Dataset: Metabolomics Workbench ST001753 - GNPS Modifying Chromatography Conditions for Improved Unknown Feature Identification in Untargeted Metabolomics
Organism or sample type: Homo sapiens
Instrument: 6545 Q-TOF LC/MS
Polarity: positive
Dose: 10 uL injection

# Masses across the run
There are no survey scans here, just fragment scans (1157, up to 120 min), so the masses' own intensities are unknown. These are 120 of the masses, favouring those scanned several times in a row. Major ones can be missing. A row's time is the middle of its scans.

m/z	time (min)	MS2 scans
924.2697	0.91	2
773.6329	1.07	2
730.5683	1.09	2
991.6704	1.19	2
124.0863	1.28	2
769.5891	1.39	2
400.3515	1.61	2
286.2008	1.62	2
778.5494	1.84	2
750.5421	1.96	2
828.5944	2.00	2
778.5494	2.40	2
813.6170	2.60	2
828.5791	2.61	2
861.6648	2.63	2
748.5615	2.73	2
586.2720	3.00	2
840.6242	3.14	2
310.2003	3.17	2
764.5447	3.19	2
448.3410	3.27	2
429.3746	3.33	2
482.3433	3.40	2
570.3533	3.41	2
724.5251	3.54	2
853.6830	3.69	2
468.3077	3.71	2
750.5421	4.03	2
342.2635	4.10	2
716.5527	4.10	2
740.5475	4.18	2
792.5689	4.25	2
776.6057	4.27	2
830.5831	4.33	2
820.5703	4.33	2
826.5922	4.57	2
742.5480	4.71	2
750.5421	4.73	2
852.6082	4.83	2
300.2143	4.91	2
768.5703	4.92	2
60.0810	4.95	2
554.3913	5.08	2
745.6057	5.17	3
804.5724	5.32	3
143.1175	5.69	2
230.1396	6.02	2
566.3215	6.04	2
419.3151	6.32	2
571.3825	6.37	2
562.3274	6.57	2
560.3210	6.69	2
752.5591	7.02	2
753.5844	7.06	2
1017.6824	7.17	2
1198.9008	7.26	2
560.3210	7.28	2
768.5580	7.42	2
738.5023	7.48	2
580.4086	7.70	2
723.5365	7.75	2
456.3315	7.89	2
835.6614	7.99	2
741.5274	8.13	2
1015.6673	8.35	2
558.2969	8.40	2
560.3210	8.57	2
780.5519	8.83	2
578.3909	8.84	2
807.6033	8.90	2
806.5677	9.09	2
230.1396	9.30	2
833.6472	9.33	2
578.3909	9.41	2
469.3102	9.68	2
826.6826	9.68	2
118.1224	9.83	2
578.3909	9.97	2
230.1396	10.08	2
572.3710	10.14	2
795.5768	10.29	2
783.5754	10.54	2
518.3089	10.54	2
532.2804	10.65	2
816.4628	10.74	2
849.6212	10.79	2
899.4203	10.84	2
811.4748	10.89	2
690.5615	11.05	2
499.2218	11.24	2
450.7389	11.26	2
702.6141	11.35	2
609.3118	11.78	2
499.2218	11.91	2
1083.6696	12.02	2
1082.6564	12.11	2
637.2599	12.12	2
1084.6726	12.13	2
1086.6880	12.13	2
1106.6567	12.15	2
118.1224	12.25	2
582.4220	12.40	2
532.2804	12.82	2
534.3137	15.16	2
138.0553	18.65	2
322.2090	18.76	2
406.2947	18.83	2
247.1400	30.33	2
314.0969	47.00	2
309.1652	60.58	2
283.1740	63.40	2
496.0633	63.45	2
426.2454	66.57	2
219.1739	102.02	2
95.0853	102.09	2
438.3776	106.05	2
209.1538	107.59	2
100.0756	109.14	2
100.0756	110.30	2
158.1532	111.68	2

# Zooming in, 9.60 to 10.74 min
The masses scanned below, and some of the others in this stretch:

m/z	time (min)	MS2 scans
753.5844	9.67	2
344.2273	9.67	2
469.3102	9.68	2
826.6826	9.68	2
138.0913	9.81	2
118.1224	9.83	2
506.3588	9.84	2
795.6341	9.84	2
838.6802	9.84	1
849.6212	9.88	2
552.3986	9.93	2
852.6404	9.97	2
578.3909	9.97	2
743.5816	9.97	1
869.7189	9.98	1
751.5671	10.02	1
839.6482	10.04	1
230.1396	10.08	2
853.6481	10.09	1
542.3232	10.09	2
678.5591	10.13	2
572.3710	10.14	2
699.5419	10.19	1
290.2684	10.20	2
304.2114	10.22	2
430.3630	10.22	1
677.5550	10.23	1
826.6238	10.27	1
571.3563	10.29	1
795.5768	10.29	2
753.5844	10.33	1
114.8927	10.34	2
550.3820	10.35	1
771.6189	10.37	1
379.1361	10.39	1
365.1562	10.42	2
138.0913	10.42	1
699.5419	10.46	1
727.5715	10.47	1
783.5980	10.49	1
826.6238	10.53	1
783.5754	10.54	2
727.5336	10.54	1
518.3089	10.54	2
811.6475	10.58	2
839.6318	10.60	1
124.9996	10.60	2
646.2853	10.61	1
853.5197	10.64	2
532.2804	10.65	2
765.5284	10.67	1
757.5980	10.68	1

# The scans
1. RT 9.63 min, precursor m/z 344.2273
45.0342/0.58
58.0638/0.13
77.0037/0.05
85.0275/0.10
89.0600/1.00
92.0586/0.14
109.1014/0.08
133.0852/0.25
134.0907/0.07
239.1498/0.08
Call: Likely heptaethylene glycol, OCCOCCOCCOCCOCCOCCOCCO or a close isomer (C14H30O8, [M+NH4]+). Confidence 0.84. Likely class: Organooxygen compounds.
Assigned peaks:
  133.0852 C6H13O3+
  109.1014 C8H13+
  89.0600 C4H9O2+
  85.0275 C4H5O2+
  45.0342 C2H5O+
Ranked candidates for C14H30O8 [M+NH4]+:
  0.43 heptaethylene glycol, OCCOCCOCCOCCOCCOCCOCCO
  0.57 other

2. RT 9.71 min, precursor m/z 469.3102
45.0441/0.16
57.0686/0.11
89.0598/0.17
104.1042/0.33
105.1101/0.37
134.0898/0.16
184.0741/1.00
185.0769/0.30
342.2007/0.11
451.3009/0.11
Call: Losses from the precursor: H2O to 451.3009. Fragments with one fitting formula: 89.0598 C4H9O2+. Often a marker: 89.0598 (polyethylene glycol unit); isomers are possible.

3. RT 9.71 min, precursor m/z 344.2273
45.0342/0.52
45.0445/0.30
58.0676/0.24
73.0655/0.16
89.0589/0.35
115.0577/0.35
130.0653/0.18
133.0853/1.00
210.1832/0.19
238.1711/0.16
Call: Likely heptaethylene glycol, OCCOCCOCCOCCOCCOCCOCCO (C14H30O8, [M+NH4]+). Confidence 0.84. Likely class: Organooxygen compounds. This scan alone may not settle the call.
Assigned peaks:
  133.0853 C6H13O3+ from *CCOCCOCCO
  89.0589 C4H9O2+ from *CCOCCO
  73.0655 C4H9O+
  45.0342 C2H5O+
Ranked candidates for C14H30O8 [M+NH4]+:
  0.84 heptaethylene glycol, OCCOCCOCCOCCOCCOCCOCCO
  0.16 other

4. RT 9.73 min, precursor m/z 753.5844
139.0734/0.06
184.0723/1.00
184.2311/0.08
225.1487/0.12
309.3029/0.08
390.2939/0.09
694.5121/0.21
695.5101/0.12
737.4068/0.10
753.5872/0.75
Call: Ion formula probably C41H83N2NaO6P+. Confidence 0.53.
Assigned peaks:
  753.5872 C41H83N2NaO6P+ (precursor)
  695.5101 C37H73N2NaO6P+ (loss of C4H10)
  694.5121 C38H74NNaO6P+ (loss of C3H9N)
  139.0734 C6H12NaO2+

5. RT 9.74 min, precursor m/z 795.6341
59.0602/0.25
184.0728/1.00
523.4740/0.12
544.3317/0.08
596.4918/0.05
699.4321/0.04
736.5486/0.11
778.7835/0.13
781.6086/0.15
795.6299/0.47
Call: Ion formula probably C44H89N2NaO6P+. Confidence 0.53.
Assigned peaks:
  795.6299 C44H89N2NaO6P+ (precursor)
  59.0602 C2H7N2+

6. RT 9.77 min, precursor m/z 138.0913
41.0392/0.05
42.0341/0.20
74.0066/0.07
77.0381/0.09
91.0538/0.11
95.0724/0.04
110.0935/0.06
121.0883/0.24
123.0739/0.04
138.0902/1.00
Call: Tentatively hydroxy-dimethyl-phenylazanium, C[N+](C)(O)c1ccccc1 (C8H12NO, [M]+). Confidence 0.52.
Assigned peaks:
  138.0902 C8H12NO+ (precursor)
  121.0883 C8H11N+•
  91.0538 C7H7+ (loss of CH5NO)
  77.0381 C6H5+ (loss of C2H7NO)
  42.0341 C2H4N+ (loss of C6H8O)
  41.0392 C3H5+ (loss of C5H7NO)
Ranked candidates for C8H12NO [M]+:
  0.52 hydroxy-dimethyl-phenylazanium, C[N+](C)(O)c1ccccc1
  0.14 1-hydroxy-3,4,5-trimethylpyridin-1-ium, Cc1c[n+](O)cc(C)c1C
  0.04 1-hydroxy-2,3,4-trimethylpyridin-1-ium, Cc1cc[n+](O)c(C)c1C
  0.30 other

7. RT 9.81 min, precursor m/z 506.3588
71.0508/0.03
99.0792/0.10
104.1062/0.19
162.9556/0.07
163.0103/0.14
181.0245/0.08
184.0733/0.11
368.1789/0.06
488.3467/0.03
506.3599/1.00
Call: Composition C26H53NO6P+; not identified further. Confidence 0.99. Likely class: Glycerophospholipids.
Assigned peaks:
  506.3599 C26H53NO6P+ (precursor)
  488.3467 C26H51NO5P+ (loss of H2O)
  104.1062 C5H14NO+
  99.0792 C6H11O+

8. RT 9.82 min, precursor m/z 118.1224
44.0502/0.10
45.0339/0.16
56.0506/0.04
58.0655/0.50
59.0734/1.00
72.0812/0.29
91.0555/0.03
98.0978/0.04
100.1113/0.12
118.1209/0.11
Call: [M+H]+ of C6H15NO; a weak lead is N,N-Diethylethanolamine, CCN(CC)CCO or something close to it. Confidence 0.64. Likely class: Organonitrogen compounds.
Assigned peaks:
  118.1209 C6H16NO+ (precursor)
  100.1113 C6H14N+ (loss of H2O)
  72.0812 C4H10N+ (loss of C2H6O)
  58.0655 C3H8N+ (loss of C3H8O)
  45.0339 C2H5O+ (loss of C4H11N)
  44.0502 C2H6N+ (loss of C4H10O)
Ranked candidates for C6H15NO [M+H]+:
  0.40 N,N-Diethylethanolamine, CCN(CC)CCO
  0.60 other

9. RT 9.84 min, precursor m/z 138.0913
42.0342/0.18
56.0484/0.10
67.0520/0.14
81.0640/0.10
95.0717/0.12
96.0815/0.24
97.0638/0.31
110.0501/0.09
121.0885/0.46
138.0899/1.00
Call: Composition C8H12NO+; not identified further. Confidence 0.99.
Assigned peaks:
  138.0899 C8H12NO+ (precursor)
  121.0885 C8H11N+•
  97.0638 C6H9O+ (loss of C2H3N)
  96.0815 C6H10N+ (loss of C2H2O)
  56.0484 C3H6N+ (loss of C5H6O)
  42.0342 C2H4N+ (loss of C6H8O)

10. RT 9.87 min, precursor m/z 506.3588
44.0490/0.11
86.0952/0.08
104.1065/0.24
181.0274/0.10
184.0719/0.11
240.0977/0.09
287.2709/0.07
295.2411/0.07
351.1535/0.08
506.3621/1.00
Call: Probably LPC O-18:2, C26H52NO6P, as [M+H]+.

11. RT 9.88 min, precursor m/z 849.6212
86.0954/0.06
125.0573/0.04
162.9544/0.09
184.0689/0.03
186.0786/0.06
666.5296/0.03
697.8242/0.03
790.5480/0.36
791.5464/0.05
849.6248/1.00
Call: Losses from the precursor: C3H9N to 790.5480. Fragments with one fitting formula: 86.0954 C5H12N+. Often a marker: 86.0954 (leucine or isoleucine immonium); isomers are possible.

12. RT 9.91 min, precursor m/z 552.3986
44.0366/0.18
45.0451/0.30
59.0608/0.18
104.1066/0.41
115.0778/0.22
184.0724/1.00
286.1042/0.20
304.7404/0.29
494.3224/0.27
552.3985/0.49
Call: lysophosphatidylcholine; LPC 20:0; C28H58NO7P; [M+H]+. The spectrum gives chain length, not branching or attachment site.
Assigned peaks:
  552.3985 C28H59NO7P+ (precursor)
  494.3224 C24H49NO7P+ (loss of C4H10)
  286.1042 C9H21NO7P+
  104.1066 C5H14NO+

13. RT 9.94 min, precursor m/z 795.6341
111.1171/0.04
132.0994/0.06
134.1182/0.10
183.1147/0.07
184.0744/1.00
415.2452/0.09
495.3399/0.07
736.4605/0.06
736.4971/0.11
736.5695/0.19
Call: Ion formula probably C44H89N2NaO6P+. Confidence 0.53.
Assigned peaks:
  111.1171 C8H15+

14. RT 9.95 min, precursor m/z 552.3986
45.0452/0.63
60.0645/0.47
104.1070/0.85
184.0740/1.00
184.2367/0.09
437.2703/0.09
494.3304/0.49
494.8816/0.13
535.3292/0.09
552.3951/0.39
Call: Level 3: LPC 20:0 | C28H58NO7P | [M+H]+. Branching and the place of the chain on the backbone are not determined.
Assigned peaks:
  552.3951 C28H59NO7P+ (precursor)
  104.1070 C5H14NO+

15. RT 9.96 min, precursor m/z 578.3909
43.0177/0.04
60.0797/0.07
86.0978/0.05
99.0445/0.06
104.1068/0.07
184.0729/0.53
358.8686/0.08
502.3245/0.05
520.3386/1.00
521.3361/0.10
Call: Fragments with one fitting formula: 104.1068 C5H14NO+, 99.0445 C5H7O2+.

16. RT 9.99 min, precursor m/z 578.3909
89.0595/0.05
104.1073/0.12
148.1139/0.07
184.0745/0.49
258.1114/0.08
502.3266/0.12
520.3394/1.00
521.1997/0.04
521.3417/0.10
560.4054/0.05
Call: Fragments with one fitting formula: 104.1073 C5H14NO+.

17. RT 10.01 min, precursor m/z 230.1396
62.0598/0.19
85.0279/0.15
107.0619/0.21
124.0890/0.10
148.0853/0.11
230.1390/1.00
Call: Ion formula probably C12H16N5+. The call may need more than this one scan.

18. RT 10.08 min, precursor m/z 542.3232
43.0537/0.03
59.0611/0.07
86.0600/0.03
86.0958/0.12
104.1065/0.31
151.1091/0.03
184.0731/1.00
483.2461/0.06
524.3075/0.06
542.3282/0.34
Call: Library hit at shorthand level: LPC 20:5 | C28H48NO7P | [M+H]+. The chain is known only by its carbons and double bonds.
Assigned peaks:
  542.3282 C28H49NO7P+ (precursor)
  104.1065 C5H14NO+
  86.0958 C5H12N+

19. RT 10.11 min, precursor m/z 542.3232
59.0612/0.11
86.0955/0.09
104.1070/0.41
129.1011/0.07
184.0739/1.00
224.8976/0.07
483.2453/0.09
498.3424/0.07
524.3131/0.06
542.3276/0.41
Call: Fragments with one fitting formula: 104.1070 C5H14NO+, 86.0955 C5H12N+. Often a marker: 104.1070 (choline); isomers are possible.

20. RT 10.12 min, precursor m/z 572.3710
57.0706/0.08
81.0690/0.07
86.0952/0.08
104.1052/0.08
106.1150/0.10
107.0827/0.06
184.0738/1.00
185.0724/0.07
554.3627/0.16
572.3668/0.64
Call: Ion C30H55NO7P+, likely [M+H]+ of C30H54NO7P; structure open. Confidence 0.93. Likely class: Glycerophospholipids.
Assigned peaks:
  572.3668 C30H55NO7P+ (precursor)
  86.0952 C5H12N+
  81.0690 C6H9+
  57.0706 C4H9+

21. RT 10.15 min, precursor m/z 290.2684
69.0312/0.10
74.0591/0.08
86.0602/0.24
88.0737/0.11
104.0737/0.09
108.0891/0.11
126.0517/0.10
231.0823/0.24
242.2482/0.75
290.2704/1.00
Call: Fragments with one fitting formula: 86.0602 C4H8NO+, 74.0591 C3H8NO+.

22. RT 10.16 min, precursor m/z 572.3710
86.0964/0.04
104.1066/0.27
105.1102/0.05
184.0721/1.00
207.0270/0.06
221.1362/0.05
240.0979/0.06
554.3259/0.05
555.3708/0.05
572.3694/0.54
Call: Level 3: LPC 22:4 | C30H54NO7P | [M+H]+.
Assigned peaks:
  572.3694 C30H55NO7P+ (precursor)
  240.0979 C8H19NO5P+
  104.1066 C5H14NO+
  86.0964 C5H12N+

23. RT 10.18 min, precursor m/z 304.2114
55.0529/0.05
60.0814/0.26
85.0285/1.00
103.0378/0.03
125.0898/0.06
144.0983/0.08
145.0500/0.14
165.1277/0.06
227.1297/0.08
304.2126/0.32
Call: acylcarnitine; CAR 8:0;O; C15H29NO5; [M+H]+.
Assigned peaks:
  304.2126 C15H30NO5+ (precursor)
  165.1277 C11H17O+
  145.0500 C6H9O4+ (loss of C9H21NO)
  85.0285 C4H5O2+
  60.0814 C3H10N+

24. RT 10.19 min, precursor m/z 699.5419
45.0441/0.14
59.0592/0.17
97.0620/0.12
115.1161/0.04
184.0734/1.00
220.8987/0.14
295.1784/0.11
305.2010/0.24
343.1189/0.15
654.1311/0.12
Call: Ion formula probably C37H77N2NaO6P+. Confidence 0.89. Likely class: Sphingolipids. This ion alone may not settle the call.
Assigned peaks:
  97.0620 C4H10NaO+

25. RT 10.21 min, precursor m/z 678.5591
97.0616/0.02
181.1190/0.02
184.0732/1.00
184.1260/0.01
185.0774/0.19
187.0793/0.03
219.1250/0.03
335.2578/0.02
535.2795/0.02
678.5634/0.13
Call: Probably SM 32:0;O2, C37H77N2O6P, as [M+H]+. The selected precursor is its M+1 isotope peak. Confidence 0.74.

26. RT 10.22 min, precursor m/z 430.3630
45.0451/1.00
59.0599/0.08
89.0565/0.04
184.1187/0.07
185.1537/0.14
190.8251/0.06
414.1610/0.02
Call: Tentative formulas, best first: C23H48N3O4+ 0.54. Top candidate: [M+H]+ of C23H47N3O4. Assuming C23H48N3O4+: assigned ions: 185.1537 C11H21O2+, 59.0599 C2H7N2+.

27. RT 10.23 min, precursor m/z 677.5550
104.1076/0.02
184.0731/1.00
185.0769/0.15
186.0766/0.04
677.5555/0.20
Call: Ion C37H78N2O6P+, likely [M+H]+ of C37H77N2O6P; structure open. Confidence 0.91. Likely class: Sphingolipids.

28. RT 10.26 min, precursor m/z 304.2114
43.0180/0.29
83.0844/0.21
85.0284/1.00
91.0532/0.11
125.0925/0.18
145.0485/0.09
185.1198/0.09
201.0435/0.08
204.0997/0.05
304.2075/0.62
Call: Tentative formulas, best first: C15H30NO5+ 0.64. Assuming C15H30NO5+: assigned product ions: 145.0485 C6H9O4+, 91.0532 C7H7+, 85.0284 C4H5O2+, 83.0844 C6H11+, 43.0180 C2H3O+.

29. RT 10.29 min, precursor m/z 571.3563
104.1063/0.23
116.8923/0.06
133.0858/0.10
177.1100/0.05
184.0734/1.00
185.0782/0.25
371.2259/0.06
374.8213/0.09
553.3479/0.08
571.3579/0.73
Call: Fragments with one fitting formula: 133.0858 C6H13O3+, 104.1063 C5H14NO+. Often a marker: 104.1063 (choline); isomers are possible.

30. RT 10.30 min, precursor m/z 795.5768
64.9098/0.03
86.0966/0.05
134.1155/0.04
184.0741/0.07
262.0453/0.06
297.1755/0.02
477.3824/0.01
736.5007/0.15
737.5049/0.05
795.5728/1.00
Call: Losses from the precursor: C3H9N to 736.5007. Fragments with one fitting formula: 86.0966 C5H12N+.

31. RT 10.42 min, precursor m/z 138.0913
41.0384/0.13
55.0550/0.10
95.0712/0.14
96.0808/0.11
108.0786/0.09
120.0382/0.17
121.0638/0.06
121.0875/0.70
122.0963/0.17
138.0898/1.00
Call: Composition C8H12NO+; not identified further. Confidence 0.99.
Assigned peaks:
  138.0898 C8H12NO+ (precursor)
  121.0875 C8H11N+•
  121.0638 C8H9O+ (loss of NH3)
  96.0808 C6H10N+ (loss of C2H2O)
  55.0550 C4H7+ (loss of C4H5NO)
  41.0384 C3H5+ (loss of C5H7NO)
Ranked candidates:
  0.17 2,4,6-Trimethylpyridine 1-oxide, Cc1cc(C)[n+]([O-])c(C)c1 as [M+H]+
  0.09 1-hydroxy-3,4,5-trimethylpyridin-1-ium, Cc1c[n+](O)cc(C)c1C as [M]+
  0.09 1-hydroxy-2,3,4-trimethylpyridin-1-ium, Cc1cc[n+](O)c(C)c1C as [M]+
  0.08 1-hydroxy-2,3,6-trimethylpyridin-1-ium, Cc1ccc(C)[n+](O)c1C as [M]+
  0.04 2,4,5-trimethyl-1-oxidopyridin-1-ium, Cc1cc(C)[n+]([O-])cc1C as [M+H]+
  0.53 other

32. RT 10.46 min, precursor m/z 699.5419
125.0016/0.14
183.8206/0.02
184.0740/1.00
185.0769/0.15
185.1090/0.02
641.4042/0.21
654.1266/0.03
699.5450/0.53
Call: Lipid: SM 34:3;O2 (C39H75N2O6P, [M+H]+). Only the total of carbons and double bonds is known.

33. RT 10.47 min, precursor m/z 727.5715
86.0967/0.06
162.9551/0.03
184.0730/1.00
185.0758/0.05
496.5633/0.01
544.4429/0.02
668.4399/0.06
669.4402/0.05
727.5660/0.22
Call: [M+H]+ of SM 36:3;O2, C41H79N2O6P (rule-based lipid annotation).
Assigned peaks:
  727.5660 C41H80N2O6P+ (precursor)
  86.0967 C5H12N+

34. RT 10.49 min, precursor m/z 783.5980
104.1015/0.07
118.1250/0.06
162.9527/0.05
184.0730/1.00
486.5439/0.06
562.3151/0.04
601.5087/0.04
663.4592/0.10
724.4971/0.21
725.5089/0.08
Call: Ion formula probably C44H84N2O7P+. Confidence 0.75.
Assigned peaks:
  162.9527 C2N2O5P+

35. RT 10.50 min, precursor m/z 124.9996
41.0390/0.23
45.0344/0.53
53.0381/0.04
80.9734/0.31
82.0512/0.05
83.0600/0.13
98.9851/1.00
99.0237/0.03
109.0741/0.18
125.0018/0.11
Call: Ion formula probably C2H6O4P+. The call may need more than this one scan.

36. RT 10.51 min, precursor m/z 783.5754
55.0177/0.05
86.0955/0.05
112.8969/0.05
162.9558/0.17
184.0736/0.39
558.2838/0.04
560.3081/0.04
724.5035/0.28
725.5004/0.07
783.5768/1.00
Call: Losses from the precursor: C3H9N to 724.5035. Fragments with one fitting formula: 86.0955 C5H12N+, 55.0177 C3H3O+.

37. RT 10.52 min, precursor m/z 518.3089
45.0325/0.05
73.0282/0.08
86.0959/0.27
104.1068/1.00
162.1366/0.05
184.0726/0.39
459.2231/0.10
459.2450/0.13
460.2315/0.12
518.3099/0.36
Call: Fragments with one fitting formula: 104.1068 C5H14NO+, 86.0959 C5H12N+, 73.0282 C3H5O2+, 45.0325 C2H5O+. Often a marker: 104.1068 (choline); isomers are possible.

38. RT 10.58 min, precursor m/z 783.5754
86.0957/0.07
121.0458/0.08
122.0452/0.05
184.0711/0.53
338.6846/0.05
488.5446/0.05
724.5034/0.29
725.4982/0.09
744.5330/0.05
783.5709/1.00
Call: Losses from the precursor: C3H9N to 724.5034. Fragments with one fitting formula: 86.0957 C5H12N+.

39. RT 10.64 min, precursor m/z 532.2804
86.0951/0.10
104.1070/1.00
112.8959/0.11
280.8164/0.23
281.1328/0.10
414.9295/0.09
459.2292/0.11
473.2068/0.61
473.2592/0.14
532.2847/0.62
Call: Losses from the precursor: C3H9N to 473.2068. Fragments with one fitting formula: 104.1070 C5H14NO+. Often a marker: 104.1070 (choline); isomers are possible. Tentative formulas, best first: C31H38N3O5+ 0.09.

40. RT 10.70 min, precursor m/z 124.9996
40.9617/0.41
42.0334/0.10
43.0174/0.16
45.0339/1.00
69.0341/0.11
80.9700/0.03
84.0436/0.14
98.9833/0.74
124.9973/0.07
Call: Ion C2H6O4P+, likely [M+H]+ of C2H5O4P; structure open. Confidence 0.71.
Assigned peaks:
  98.9833 H4O4P+ (loss of C2H2)
  45.0339 C2H5O+ (loss of HPO3)
  43.0174 C2H3O+ (loss of H3O3P)
Ranked candidates:
  0.21 O=P1(O)OCCO1 as [M+H]+
  0.08 2-Hydroxyethyl phosphate, O=P(O)(O)OCCO as [M+H-H2O]+
  0.71 other

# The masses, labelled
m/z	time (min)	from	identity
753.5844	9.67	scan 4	tentatively C41H83N2NaO6P+
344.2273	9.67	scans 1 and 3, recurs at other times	likely heptaethylene glycol or an isomer, C14H30O8 [M+NH4]+, usually a lab contaminant (perhaps background, or a peak's tail)
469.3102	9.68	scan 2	unassigned
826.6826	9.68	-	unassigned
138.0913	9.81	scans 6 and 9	tentatively hydroxy-dimethyl-phenylazanium, C8H12NO [M]+
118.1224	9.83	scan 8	tentatively N,N-Diethylethanolamine or an isomer, C6H15NO [M+H]+, usually a lab contaminant
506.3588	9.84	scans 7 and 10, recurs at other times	likely LPC O-18:2, C26H52NO6P [M+H]+ (perhaps background, or a peak's tail)
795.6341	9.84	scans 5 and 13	tentatively C44H89N2NaO6P+
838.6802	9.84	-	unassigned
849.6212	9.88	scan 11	unassigned
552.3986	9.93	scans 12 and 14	LPC 20:0, C28H58NO7P [M+H]+
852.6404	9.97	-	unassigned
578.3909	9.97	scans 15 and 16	unassigned
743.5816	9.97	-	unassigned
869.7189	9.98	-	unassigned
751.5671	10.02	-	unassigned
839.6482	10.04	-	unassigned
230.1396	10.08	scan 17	tentatively C12H16N5+
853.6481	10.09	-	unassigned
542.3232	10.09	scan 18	putatively LPC 20:5, C28H48NO7P [M+H]+
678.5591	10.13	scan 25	perhaps an isotope peak of C37H78N2O6P+
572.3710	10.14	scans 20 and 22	LPC 22:4, C30H54NO7P [M+H]+
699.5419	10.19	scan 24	tentatively C37H77N2NaO6P+
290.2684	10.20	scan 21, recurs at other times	unassigned (perhaps background, or a peak's tail)
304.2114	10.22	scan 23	CAR 8:0;O, C15H29NO5 [M+H]+
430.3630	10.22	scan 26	unassigned
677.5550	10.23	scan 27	probably C37H77N2O6P [M+H]+
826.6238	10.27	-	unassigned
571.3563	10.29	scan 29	unassigned
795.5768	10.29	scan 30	unassigned
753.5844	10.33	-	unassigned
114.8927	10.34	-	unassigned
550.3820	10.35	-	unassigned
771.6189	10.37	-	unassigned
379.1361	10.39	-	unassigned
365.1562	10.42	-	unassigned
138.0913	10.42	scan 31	C8H12NO+
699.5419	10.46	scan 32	SM 34:3;O2, C39H75N2O6P [M+H]+
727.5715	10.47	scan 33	SM 36:3;O2, C41H79N2O6P [M+H]+
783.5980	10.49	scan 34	tentatively C44H84N2O7P+
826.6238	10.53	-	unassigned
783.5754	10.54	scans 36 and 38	unassigned
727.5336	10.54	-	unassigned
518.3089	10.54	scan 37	unassigned
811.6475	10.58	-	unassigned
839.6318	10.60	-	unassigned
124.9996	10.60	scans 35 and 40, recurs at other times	probably C2H5O4P [M+H]+ (perhaps background, or a peak's tail)
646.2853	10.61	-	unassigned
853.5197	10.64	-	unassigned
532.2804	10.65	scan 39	unassigned
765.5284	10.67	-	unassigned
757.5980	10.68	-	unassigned